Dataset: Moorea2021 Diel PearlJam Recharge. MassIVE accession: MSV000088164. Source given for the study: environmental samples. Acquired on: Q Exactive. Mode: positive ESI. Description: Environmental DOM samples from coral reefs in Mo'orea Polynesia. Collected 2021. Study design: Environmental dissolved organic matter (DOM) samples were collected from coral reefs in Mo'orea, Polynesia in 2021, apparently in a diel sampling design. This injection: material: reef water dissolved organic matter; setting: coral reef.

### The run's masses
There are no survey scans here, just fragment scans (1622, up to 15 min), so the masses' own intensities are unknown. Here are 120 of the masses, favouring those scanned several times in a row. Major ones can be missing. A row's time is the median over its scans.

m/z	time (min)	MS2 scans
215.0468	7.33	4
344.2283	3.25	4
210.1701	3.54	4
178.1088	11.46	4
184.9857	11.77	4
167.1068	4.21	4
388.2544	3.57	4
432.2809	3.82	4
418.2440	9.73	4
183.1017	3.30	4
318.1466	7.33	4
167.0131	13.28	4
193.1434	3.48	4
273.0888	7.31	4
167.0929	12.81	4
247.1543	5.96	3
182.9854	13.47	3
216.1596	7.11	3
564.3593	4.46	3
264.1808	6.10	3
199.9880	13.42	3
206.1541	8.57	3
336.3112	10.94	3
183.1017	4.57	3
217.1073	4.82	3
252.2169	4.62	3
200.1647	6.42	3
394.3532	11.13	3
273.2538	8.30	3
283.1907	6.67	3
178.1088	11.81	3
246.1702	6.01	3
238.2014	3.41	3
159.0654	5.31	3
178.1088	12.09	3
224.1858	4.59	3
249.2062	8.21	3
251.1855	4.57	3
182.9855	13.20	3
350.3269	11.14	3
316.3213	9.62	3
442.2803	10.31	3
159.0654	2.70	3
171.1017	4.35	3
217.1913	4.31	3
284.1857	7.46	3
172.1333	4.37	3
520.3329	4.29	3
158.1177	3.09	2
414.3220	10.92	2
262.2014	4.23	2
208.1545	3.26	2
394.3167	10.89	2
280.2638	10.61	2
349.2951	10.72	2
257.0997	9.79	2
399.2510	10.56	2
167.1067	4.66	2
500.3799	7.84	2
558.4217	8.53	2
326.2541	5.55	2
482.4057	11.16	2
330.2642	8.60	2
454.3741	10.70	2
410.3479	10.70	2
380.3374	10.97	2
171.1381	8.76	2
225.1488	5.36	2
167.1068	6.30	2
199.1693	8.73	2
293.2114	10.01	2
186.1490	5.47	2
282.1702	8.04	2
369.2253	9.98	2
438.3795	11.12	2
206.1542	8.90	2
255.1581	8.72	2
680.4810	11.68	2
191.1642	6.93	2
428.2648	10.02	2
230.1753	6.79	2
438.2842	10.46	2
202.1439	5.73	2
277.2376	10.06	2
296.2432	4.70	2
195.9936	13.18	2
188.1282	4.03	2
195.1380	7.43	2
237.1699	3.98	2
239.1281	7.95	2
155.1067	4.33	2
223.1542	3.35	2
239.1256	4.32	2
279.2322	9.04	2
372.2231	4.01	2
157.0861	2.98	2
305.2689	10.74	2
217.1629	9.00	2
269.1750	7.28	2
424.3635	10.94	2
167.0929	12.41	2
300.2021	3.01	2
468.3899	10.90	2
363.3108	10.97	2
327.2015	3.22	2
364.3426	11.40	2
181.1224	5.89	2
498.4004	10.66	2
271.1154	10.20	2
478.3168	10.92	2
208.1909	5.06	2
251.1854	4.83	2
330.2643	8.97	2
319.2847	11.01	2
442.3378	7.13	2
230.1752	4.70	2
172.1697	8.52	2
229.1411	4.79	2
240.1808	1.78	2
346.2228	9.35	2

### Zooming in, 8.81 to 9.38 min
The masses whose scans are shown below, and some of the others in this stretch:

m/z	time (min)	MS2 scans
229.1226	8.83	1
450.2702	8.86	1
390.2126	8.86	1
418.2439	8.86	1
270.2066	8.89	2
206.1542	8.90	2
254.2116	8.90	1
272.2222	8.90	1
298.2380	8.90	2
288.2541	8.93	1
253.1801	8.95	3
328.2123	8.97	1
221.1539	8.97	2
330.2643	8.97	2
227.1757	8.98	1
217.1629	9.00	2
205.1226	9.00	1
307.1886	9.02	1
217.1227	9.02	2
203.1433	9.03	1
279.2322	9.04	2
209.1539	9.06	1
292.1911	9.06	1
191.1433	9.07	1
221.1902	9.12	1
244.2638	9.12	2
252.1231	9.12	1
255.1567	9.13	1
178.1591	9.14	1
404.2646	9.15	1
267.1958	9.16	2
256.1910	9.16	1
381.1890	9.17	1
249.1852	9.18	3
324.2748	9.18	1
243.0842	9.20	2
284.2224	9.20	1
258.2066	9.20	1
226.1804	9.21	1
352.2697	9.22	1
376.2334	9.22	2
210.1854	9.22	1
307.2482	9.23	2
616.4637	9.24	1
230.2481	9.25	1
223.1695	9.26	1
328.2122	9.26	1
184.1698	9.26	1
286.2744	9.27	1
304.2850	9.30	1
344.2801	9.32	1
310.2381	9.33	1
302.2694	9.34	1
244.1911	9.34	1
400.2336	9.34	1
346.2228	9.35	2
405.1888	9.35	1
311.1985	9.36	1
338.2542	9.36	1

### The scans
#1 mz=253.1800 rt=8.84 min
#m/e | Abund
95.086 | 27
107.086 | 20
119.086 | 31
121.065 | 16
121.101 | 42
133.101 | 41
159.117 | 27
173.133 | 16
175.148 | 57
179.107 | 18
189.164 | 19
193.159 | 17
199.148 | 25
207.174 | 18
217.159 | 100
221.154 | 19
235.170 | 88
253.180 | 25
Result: The ion is C15H25O3+. (p = 1.00).
Annotated peaks: 95.086 = C7H11+; 107.086 = C8H11+; 119.086 = C9H11+; 121.065 = C8H9O+; 121.101 = C9H13+; 133.101 = C10H13+; 159.117 = C12H15+; 173.133 = C13H17+; 175.148 = C13H19+ (C2H6O3 lost); 179.107 = C11H15O2+ (C4H10O lost); 189.164 = C14H21+ (CH2O2 + H2O lost); 193.159 = C13H21O+ (C2H4O2 lost); 199.148 = C15H19+ (3 H2O lost); 207.174 = C14H23O+ (CH2O2 lost); 217.159 = C15H21O+ (2 H2O lost); 221.154 = C14H21O2+ (CH4O lost); 235.170 = C15H23O2+ (H2O lost); 253.180 = C15H25O3+ precursor

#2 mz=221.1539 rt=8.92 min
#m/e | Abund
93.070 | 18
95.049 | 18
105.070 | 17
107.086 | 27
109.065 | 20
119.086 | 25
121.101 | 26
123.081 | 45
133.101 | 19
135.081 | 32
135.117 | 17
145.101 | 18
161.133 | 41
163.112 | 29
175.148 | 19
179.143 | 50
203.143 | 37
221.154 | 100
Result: The ion is C14H21O2+. (p = 1.00).
Annotated peaks: 93.070 = C7H9+; 95.049 = C6H7O+; 105.070 = C8H9+; 107.086 = C8H11+; 109.065 = C7H9O+; 119.086 = C9H11+; 121.101 = C9H13+; 123.081 = C8H11O+ (C6H10O lost); 133.101 = C10H13+ (C4H8O2 lost); 135.081 = C9H11O+ (C5H10O lost); 135.117 = C10H15+ (C4H6O2 lost); 145.101 = C11H13+ (C3H8O2 lost); 161.133 = C12H17+ (C2H4O2 lost); 163.112 = C11H15O+ (C3H6O lost); 175.148 = C13H19+ (CH2O2 lost); 179.143 = C12H19O+ (C2H2O lost); 203.143 = C14H19O+ (H2O lost); 221.154 = C14H21O2+ precursor

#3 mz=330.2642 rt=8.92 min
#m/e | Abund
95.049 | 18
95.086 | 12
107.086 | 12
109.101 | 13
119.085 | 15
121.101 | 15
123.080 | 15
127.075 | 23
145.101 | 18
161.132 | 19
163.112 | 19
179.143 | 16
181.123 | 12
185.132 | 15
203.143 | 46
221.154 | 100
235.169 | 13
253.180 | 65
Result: Ion C18H36NO4+, likely [M+NH4]+ of C18H32O4; structure open. A better scan would help confirm this. (p = 0.84).
Annotated peaks: 95.049 = C6H7O+; 95.086 = C7H11+; 107.086 = C8H11+; 109.101 = C8H13+; 119.085 = C9H11+; 121.101 = C9H13+; 123.080 = C8H11O+; 127.075 = C7H11O2+; 145.101 = C11H13+; 161.132 = C12H17+; 163.112 = C11H15O+; 179.143 = C12H19O+; 181.123 = C11H17O2+; 235.169 = C15H23O2+; 253.180 = C15H25O3+

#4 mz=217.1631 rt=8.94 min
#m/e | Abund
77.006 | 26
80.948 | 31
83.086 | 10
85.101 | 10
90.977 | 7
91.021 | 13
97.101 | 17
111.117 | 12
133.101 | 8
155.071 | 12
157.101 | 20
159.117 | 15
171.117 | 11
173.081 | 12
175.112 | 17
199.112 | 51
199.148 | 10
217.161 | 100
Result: Ion formula probably C12H25OS+. This spectrum alone may not be enough to confirm it.

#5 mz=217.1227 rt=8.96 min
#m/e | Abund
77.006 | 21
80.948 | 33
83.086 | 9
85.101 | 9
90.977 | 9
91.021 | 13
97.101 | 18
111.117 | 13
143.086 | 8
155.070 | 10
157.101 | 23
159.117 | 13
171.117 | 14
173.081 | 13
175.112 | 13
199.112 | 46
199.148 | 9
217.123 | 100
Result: The ion is C14H17O2+. (p = 0.99).
Annotated peaks: 83.086 = C6H11+; 85.101 = C6H13+; 97.101 = C7H13+; 143.086 = C11H11+ (C3H6O2 lost); 157.101 = C12H13+ (C2H4O2 lost); 159.117 = C12H15+ (C2H2O2 lost); 171.117 = C13H15+ (CH2O2 lost); 175.112 = C12H15O+ (C2H2O lost); 199.112 = C14H15O+ (H2O lost); 217.123 = C14H17O2+ precursor

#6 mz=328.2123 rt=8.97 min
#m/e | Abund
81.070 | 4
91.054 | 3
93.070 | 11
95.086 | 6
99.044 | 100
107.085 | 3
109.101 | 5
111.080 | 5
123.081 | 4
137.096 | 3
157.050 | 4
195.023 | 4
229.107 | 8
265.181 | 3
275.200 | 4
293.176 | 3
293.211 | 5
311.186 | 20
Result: Ion C17H30NO5+, likely [M+NH4]+ of C17H26O5; structure open. (p = 0.93).
Annotated peaks: 81.070 = C6H9+; 93.070 = C7H9+; 95.086 = C7H11+; 99.044 = C5H7O2+; 109.101 = C8H13+; 111.080 = C7H11O+; 229.107 = C11H17O5+ (C6H13N lost); 311.186 = C17H27O5+ (NH3 lost)

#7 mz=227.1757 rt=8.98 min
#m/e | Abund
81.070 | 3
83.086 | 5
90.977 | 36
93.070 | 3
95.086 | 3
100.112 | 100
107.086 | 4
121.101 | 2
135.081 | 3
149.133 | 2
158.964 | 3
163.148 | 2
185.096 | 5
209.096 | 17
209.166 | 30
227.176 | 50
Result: Tentatively 1,8-diazacyclotetradecane-2,7-dione, O=C1CCCCC(=O)NCCCCCCN1 (C12H22N2O2, [M+H]+). (p = 0.63).
Candidates for C12H22N2O2 [M+H]+, with the chance of each: 0.63 1,8-diazacyclotetradecane-2,7-dione, O=C1CCCCC(=O)NCCCCCCN1; 0.37 other
Annotated peaks: 83.086 = C6H11+; 100.112 = C6H14N+; 227.176 = C12H23N2O2+ precursor

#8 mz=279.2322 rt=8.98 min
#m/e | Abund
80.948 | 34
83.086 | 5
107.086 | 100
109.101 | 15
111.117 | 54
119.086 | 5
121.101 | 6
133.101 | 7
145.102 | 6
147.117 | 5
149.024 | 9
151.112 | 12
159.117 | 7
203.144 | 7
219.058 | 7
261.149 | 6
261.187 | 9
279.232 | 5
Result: The ion is C18H31O2+. (p = 0.99).
Annotated peaks: 83.086 = C6H11+; 107.086 = C8H11+; 109.101 = C8H13+; 111.117 = C8H15+; 119.086 = C9H11+; 121.101 = C9H13+; 133.101 = C10H13+; 145.102 = C11H13+; 147.117 = C11H15+; 151.112 = C10H15O+; 279.232 = C18H31O2+ precursor

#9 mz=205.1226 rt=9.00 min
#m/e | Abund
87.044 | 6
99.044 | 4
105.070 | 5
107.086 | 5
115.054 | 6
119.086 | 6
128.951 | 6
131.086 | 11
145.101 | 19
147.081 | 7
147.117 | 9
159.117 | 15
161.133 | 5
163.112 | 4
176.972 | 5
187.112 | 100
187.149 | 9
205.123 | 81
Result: Ion C13H17O2+, likely [M+H]+ of C13H16O2; structure open. (p = 0.72).
Annotated peaks: 87.044 = C4H7O2+; 99.044 = C5H7O2+; 105.070 = C8H9+; 107.086 = C8H11+ (C5H6O2 lost); 115.054 = C9H7+ (C4H10O2 lost); 119.086 = C9H11+ (C4H6O2 lost); 131.086 = C10H11+ (C3H6O2 lost); 145.101 = C11H13+ (C2H4O2 lost); 147.081 = C10H11O+ (C3H6O lost); 147.117 = C11H15+ (C2H2O2 lost); 159.117 = C12H15+ (CH2O2 lost); 161.133 = C12H17+ (CO2 lost); 163.112 = C11H15O+ (C2H2O lost); 187.112 = C13H15O+ (H2O lost); 205.123 = C13H17O2+ precursor

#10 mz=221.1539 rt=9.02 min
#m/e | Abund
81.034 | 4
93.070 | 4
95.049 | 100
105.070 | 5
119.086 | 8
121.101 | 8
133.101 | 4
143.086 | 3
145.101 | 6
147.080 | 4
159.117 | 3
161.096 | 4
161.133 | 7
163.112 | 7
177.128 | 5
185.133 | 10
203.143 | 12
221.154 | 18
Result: The ion is C14H21O2+. (p = 1.00).
Annotated peaks: 81.034 = C5H5O+; 93.070 = C7H9+; 95.049 = C6H7O+; 105.070 = C8H9+; 119.086 = C9H11+; 121.101 = C9H13+; 133.101 = C10H13+ (C4H8O2 lost); 145.101 = C11H13+ (C3H8O2 lost); 147.080 = C10H11O+ (C4H10O lost); 161.096 = C11H13O+ (C3H8O lost); 161.133 = C12H17+ (C2H4O2 lost); 163.112 = C11H15O+ (C3H6O lost); 177.128 = C12H17O+ (C2H4O lost); 185.133 = C14H17+ (2 H2O lost); 203.143 = C14H19O+ (H2O lost); 221.154 = C14H21O2+ precursor

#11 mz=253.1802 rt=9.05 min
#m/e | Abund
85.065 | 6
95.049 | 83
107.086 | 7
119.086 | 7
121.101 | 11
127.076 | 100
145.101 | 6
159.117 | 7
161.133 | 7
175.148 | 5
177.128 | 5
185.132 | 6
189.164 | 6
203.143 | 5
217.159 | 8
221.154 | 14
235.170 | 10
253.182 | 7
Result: The ion is C15H25O3+. (p = 1.00).
Annotated peaks: 85.065 = C5H9O+; 95.049 = C6H7O+; 107.086 = C8H11+; 119.086 = C9H11+; 121.101 = C9H13+; 127.076 = C7H11O2+; 159.117 = C12H15+; 161.133 = C12H17+ (C3H8O3 lost); 175.148 = C13H19+ (C2H6O3 lost); 177.128 = C12H17O+ (C3H8O2 lost); 185.132 = C14H17+; 189.164 = C14H21+ (CH2O2 + H2O lost); 203.143 = C14H19O+; 217.159 = C15H21O+ (2 H2O lost); 221.154 = C14H21O2+ (CH4O lost); 235.170 = C15H23O2+ (H2O lost); 253.182 = C15H25O3+ precursor

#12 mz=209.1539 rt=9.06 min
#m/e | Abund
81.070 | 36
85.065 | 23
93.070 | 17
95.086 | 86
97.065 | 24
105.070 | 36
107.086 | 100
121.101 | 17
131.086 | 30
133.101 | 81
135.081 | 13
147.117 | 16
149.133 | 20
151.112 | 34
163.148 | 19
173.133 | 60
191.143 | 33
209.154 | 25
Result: The ion is C13H21O2+. (p = 1.00).
Annotated peaks: 81.070 = C6H9+; 85.065 = C5H9O+; 93.070 = C7H9+; 95.086 = C7H11+; 97.065 = C6H9O+; 105.070 = C8H9+; 107.086 = C8H11+; 121.101 = C9H13+ (C4H8O2 lost); 131.086 = C10H11+; 133.101 = C10H13+ (C3H8O2 lost); 135.081 = C9H11O+ (C4H10O lost); 147.117 = C11H15+ (C2H6O2 lost); 149.133 = C11H17+ (C2H4O2 lost); 151.112 = C10H15O+ (C3H6O lost); 163.148 = C12H19+ (CH2O2 lost); 173.133 = C13H17+ (2 H2O lost); 191.143 = C13H19O+ (H2O lost); 209.154 = C13H21O2+ precursor

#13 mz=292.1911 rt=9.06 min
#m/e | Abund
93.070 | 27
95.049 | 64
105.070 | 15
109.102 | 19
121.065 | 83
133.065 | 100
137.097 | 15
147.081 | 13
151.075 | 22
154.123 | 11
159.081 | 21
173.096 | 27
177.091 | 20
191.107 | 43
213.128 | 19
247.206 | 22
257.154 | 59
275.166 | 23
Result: The ion is C17H26NO3+. (p = 0.98).
Annotated peaks: 93.070 = C7H9+; 95.049 = C6H7O+; 105.070 = C8H9+; 109.102 = C8H13+; 121.065 = C8H9O+; 133.065 = C9H9O+; 137.097 = C9H13O+; 147.081 = C10H11O+; 151.075 = C9H11O2+; 154.123 = C9H16NO+; 159.081 = C11H11O+; 173.096 = C12H13O+; 177.091 = C11H13O2+; 191.107 = C12H15O2+; 213.128 = C15H17O+; 257.154 = C17H21O2+ (H2O + NH3 lost)

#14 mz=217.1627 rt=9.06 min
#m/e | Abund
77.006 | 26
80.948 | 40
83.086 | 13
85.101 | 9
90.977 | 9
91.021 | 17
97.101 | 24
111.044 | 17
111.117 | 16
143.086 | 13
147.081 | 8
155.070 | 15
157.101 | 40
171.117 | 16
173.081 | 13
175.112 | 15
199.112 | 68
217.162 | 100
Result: Ion formula probably C12H25OS+. This spectrum alone may not be enough to confirm it.

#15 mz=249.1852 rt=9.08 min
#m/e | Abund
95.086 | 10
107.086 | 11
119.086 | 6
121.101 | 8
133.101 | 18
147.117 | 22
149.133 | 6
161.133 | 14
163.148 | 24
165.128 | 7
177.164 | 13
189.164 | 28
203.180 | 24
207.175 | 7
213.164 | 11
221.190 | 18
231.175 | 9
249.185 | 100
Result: The ion is C16H25O2+. (p = 1.00).
Annotated peaks: 95.086 = C7H11+; 107.086 = C8H11+; 119.086 = C9H11+; 121.101 = C9H13+; 133.101 = C10H13+; 147.117 = C11H15+; 149.133 = C11H17+; 161.133 = C12H17+ (C4H8O2 lost); 163.148 = C12H19+ (C4H6O2 lost); 165.128 = C11H17O+ (C5H8O lost); 177.164 = C13H21+ (C3H4O2 lost); 189.164 = C14H21+ (C2H4O2 lost); 203.180 = C15H23+ (CH2O2 lost); 207.175 = C14H23O+ (C2H2O lost); 213.164 = C16H21+ (2 H2O lost); 221.190 = C15H25O+ (CO lost); 231.175 = C16H23O+ (H2O lost); 249.185 = C16H25O2+ precursor

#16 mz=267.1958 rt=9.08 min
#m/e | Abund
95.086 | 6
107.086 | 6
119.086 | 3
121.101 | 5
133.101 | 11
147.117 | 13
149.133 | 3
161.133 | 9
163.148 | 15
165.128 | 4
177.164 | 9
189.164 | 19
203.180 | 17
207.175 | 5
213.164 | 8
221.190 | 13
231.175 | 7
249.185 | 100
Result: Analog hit: 12,15-dihydroxy-7-methyl-8-oxabicyclo[11.3.0]hexadeca-2,10-dien-9-one | CC1CCCC=CC2CC(O)CC2C(O)C=CC(=O)O1 | [M+H-H2O]+ | delta +4.0313 | +H4. 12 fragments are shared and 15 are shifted. That gives C16H27O3+. Probably four more hydrogens; the site is not known. The link is tentative.
Annotated peaks: 95.086 = C7H11+; 107.086 = C8H11+; 119.086 = C9H11+; 121.101 = C9H13+; 133.101 = C10H13+; 147.117 = C11H15+; 149.133 = C11H17+; 161.133 = C12H17+; 163.148 = C12H19+; 177.164 = C13H21+ (C3H6O3 lost); 189.164 = C14H21+ (C2H6O3 lost); 203.180 = C15H23+ (CH2O2 + H2O lost); 207.175 = C14H23O+ (C2H4O2 lost); 213.164 = C16H21+ (3 H2O lost); 221.190 = C15H25O+ (CH2O2 lost); 231.175 = C16H23O+ (2 H2O lost); 249.185 = C16H25O2+ (H2O lost)

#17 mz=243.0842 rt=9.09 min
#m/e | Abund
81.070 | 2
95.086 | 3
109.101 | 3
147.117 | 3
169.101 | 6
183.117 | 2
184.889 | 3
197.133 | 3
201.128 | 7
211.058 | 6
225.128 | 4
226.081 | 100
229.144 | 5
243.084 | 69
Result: Ion C15H15OS+, likely [M+H]+ of C15H14OS; structure open. (p = 0.89).
Candidates for C15H14OS [M+H]+, with the chance of each: 0.10 9,9-dimethylthioxanthene 10-oxide, CC1(C)c2ccccc2S(=O)c2ccccc21; 0.07 2,7-dimethyl-9H-thioxanthene 10-oxide, Cc1ccc2c(c1)Cc1cc(C)ccc1S2=O; 0.04 2-ethyl-8-methyldibenzothiophene 5-oxide, CCc1ccc2c(c1)-c1cc(C)ccc1S2=O; 0.04 1,2-dimethyl-9H-thioxanthene 10-oxide, Cc1ccc2c(c1C)Cc1ccccc1S2=O; 0.75 other
Annotated peaks: 169.101 = C13H13+ (C2H2OS lost); 211.058 = C14H11S+ (CH4O lost); 226.081 = C15H14S+•; 243.084 = C15H15OS+ precursor

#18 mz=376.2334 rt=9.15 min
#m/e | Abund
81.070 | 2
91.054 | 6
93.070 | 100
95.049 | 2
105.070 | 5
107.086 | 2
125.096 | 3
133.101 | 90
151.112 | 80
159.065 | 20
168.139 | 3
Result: The ion is C18H34NO7+. (p = 0.99).
Annotated peaks: 91.054 = C7H7+; 93.070 = C7H9+; 105.070 = C8H9+; 133.101 = C10H13+; 151.112 = C10H15O+; 159.065 = C7H11O4+

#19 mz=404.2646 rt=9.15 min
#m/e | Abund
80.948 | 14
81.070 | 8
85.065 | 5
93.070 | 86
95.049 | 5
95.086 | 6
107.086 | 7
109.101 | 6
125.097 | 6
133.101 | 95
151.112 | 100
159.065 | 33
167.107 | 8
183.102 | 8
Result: The ion is C20H38NO7+. (p = 0.97).
Annotated peaks: 81.070 = C6H9+; 85.065 = C5H9O+; 93.070 = C7H9+; 95.049 = C6H7O+; 95.086 = C7H11+; 107.086 = C8H11+; 109.101 = C8H13+; 125.097 = C8H13O+; 133.101 = C10H13+; 151.112 = C10H15O+; 159.065 = C7H11O4+; 167.107 = C10H15O2+; 183.102 = C10H15O3+

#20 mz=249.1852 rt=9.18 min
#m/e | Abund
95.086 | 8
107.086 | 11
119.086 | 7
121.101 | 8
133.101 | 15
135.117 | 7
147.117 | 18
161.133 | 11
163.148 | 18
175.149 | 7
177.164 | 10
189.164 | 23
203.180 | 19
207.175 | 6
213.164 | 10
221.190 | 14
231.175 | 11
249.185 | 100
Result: The ion is C16H25O2+. (p = 1.00).
Annotated peaks: 95.086 = C7H11+; 107.086 = C8H11+; 119.086 = C9H11+; 121.101 = C9H13+; 133.101 = C10H13+; 135.117 = C10H15+; 147.117 = C11H15+; 161.133 = C12H17+ (C4H8O2 lost); 163.148 = C12H19+ (C4H6O2 lost); 175.149 = C13H19+ (C3H6O2 lost); 177.164 = C13H21+ (C3H4O2 lost); 189.164 = C14H21+ (C2H4O2 lost); 203.180 = C15H23+ (CH2O2 lost); 207.175 = C14H23O+ (C2H2O lost); 213.164 = C16H21+ (2 H2O lost); 221.190 = C15H25O+ (CO lost); 231.175 = C16H23O+ (H2O lost); 249.185 = C16H25O2+ precursor

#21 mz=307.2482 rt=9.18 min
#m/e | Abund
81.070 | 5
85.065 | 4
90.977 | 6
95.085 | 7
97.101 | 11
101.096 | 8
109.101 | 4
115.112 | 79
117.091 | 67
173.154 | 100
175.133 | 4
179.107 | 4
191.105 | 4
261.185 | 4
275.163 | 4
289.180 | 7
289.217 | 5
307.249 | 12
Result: Ion C16H35O5+, likely [M+H]+ of C16H34O5; structure open. (p = 0.98). Likely class: Organooxygen compounds.
Annotated peaks: 81.070 = C6H9+; 85.065 = C5H9O+; 95.085 = C7H11+; 97.101 = C7H13+; 101.096 = C6H13O+; 115.112 = C7H15O+; 117.091 = C6H13O2+; 173.154 = C10H21O2+; 175.133 = C9H19O3+; 307.249 = C16H35O5+ precursor

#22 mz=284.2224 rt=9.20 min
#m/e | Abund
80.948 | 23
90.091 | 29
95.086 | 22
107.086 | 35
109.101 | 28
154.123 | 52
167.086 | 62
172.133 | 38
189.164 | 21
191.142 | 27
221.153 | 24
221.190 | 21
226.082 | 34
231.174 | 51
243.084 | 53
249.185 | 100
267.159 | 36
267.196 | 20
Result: The ion is C16H30NO3+. (p = 0.98).
Annotated peaks: 95.086 = C7H11+; 107.086 = C8H11+; 109.101 = C8H13+; 154.123 = C9H16NO+; 172.133 = C9H18NO2+; 189.164 = C14H21+; 191.142 = C13H19O+; 221.153 = C14H21O2+; 221.190 = C15H25O+ (CH5NO2 lost); 231.174 = C16H23O+ (2 H2O + NH3 lost); 249.185 = C16H25O2+ (H2O + NH3 lost); 267.196 = C16H27O3+ (NH3 lost)

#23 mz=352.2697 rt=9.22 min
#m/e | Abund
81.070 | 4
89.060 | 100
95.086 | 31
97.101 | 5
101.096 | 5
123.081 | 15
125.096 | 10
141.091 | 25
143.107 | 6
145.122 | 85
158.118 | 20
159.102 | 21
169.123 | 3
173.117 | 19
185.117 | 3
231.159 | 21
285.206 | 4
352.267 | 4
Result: The ion is C17H38NO6+. (p = 0.99).
Annotated peaks: 89.060 = C4H9O2+; 95.086 = C7H11+; 97.101 = C7H13+; 101.096 = C6H13O+; 123.081 = C8H11O+; 125.096 = C8H13O+; 141.091 = C8H13O2+; 143.107 = C8H15O2+; 145.122 = C8H17O2+; 158.118 = C8H16NO2+; 159.102 = C8H15O3+; 173.117 = C9H17O3+; 285.206 = C16H29O4+; 352.267 = C17H38NO6+ precursor

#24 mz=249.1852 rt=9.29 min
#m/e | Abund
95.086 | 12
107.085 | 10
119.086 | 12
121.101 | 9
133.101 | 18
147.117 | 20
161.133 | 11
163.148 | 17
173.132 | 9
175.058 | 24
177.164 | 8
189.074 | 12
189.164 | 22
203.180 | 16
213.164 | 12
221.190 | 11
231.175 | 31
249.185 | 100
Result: The ion is C16H25O2+. (p = 1.00).
Annotated peaks: 95.086 = C7H11+; 107.085 = C8H11+; 119.086 = C9H11+; 121.101 = C9H13+; 133.101 = C10H13+; 147.117 = C11H15+; 161.133 = C12H17+ (C4H8O2 lost); 163.148 = C12H19+ (C4H6O2 lost); 173.132 = C13H17+ (C3H8O2 lost); 177.164 = C13H21+ (C3H4O2 lost); 189.164 = C14H21+ (C2H4O2 lost); 203.180 = C15H23+ (CH2O2 lost); 213.164 = C16H21+ (2 H2O lost); 221.190 = C15H25O+ (CO lost); 231.175 = C16H23O+ (H2O lost); 249.185 = C16H25O2+ precursor

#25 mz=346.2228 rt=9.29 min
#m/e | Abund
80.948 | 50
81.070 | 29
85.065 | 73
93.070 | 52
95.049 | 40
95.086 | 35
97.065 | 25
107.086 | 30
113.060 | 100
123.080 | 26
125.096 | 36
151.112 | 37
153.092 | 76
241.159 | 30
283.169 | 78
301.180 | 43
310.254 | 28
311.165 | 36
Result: Ion formula probably C17H32NO6+. (p = 0.82).
Annotated peaks: 81.070 = C6H9+; 85.065 = C5H9O+; 93.070 = C7H9+; 95.049 = C6H7O+; 95.086 = C7H11+; 97.065 = C6H9O+; 107.086 = C8H11+; 113.060 = C6H9O2+; 123.080 = C8H11O+; 125.096 = C8H13O+; 151.112 = C10H15O+; 153.092 = C9H13O2+

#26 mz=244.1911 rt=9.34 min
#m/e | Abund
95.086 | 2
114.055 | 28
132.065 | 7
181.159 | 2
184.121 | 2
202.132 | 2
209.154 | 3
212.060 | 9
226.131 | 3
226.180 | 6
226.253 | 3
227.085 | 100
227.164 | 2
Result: Ion formula probably C13H26NO3+.

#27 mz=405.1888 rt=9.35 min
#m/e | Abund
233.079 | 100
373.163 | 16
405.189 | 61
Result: The ion is C20H30NaO7+. (p = 0.93).
Annotated peaks: 233.079 = C11H14NaO4+; 373.163 = C19H26NaO6+ (CH4O lost); 405.189 = C20H30NaO7+ precursor

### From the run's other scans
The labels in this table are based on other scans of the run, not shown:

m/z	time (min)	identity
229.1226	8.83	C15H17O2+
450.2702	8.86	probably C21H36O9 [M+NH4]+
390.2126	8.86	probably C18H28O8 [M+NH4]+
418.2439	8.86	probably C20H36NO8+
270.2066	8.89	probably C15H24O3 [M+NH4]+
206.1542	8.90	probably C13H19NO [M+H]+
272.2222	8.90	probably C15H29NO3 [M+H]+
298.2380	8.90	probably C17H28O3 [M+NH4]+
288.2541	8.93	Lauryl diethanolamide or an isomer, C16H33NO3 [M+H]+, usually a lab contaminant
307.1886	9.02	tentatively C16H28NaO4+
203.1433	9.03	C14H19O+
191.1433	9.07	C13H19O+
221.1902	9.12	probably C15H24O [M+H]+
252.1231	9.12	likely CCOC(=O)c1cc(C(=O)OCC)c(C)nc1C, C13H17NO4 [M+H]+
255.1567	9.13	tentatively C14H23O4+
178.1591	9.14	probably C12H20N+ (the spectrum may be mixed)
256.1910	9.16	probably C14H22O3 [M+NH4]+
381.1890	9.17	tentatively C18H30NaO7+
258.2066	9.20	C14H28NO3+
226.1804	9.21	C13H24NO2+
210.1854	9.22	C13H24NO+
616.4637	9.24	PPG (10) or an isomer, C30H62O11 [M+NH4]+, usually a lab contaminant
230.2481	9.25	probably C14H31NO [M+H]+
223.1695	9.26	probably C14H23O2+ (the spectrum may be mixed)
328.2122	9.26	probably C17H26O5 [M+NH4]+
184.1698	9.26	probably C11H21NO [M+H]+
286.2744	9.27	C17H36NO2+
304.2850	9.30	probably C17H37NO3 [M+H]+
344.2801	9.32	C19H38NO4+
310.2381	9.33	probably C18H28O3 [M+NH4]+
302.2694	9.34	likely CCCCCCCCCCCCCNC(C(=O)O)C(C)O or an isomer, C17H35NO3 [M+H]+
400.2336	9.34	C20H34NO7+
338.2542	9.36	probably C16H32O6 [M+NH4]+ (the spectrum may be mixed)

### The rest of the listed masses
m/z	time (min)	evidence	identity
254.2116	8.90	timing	probably [M+H-H2O]+ of the molecule that gives 272.2222 (C15H29NO3)
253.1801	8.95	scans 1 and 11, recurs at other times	C15H25O3+ (perhaps background, or a peak's tail)
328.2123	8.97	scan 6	probably C17H26O5 [M+NH4]+
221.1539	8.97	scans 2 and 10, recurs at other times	C14H21O2+ (perhaps background, or a peak's tail)
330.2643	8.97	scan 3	probably C18H32O4 [M+NH4]+
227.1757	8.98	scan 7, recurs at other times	tentatively 1,8-diazacyclotetradecane-2,7-dione, C12H22N2O2 [M+H]+, usually a lab contaminant (perhaps background, or a peak's tail)
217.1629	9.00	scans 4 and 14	tentatively C12H25OS+
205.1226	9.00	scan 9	probably C13H16O2 [M+H]+
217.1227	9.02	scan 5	C14H17O2+
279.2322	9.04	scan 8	C18H31O2+
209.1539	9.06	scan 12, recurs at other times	C13H21O2+ (perhaps background, or a peak's tail)
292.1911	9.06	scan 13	C17H26NO3+
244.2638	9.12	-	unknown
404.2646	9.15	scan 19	C20H38NO7+
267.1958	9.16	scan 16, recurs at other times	C16H27O3+ (perhaps background, or a peak's tail)
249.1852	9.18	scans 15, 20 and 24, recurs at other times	C16H25O2+ (perhaps background, or a peak's tail)
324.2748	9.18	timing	probably [M+NH4]+ of the molecule that gives 307.2482 (C16H34O5)
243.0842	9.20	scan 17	probably C15H14OS [M+H]+
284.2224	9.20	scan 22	C16H30NO3+
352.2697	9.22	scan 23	C17H38NO6+
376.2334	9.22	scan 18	C18H34NO7+
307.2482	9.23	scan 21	probably C16H34O5 [M+H]+
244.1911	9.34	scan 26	tentatively C13H26NO3+
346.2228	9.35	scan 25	tentatively C17H32NO6+
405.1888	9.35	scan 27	C20H30NaO7+
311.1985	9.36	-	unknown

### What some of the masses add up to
- At 8.90 min, 2 masses probably come from one molecule, C15H29NO3: 272.2222 [M+H]+ and 254.2116 [M+H-H2O]+.
- At 9.23 min, 2 masses probably come from one molecule, C16H34O5: 307.2482 [M+H]+ and 324.2748 [M+NH4]+.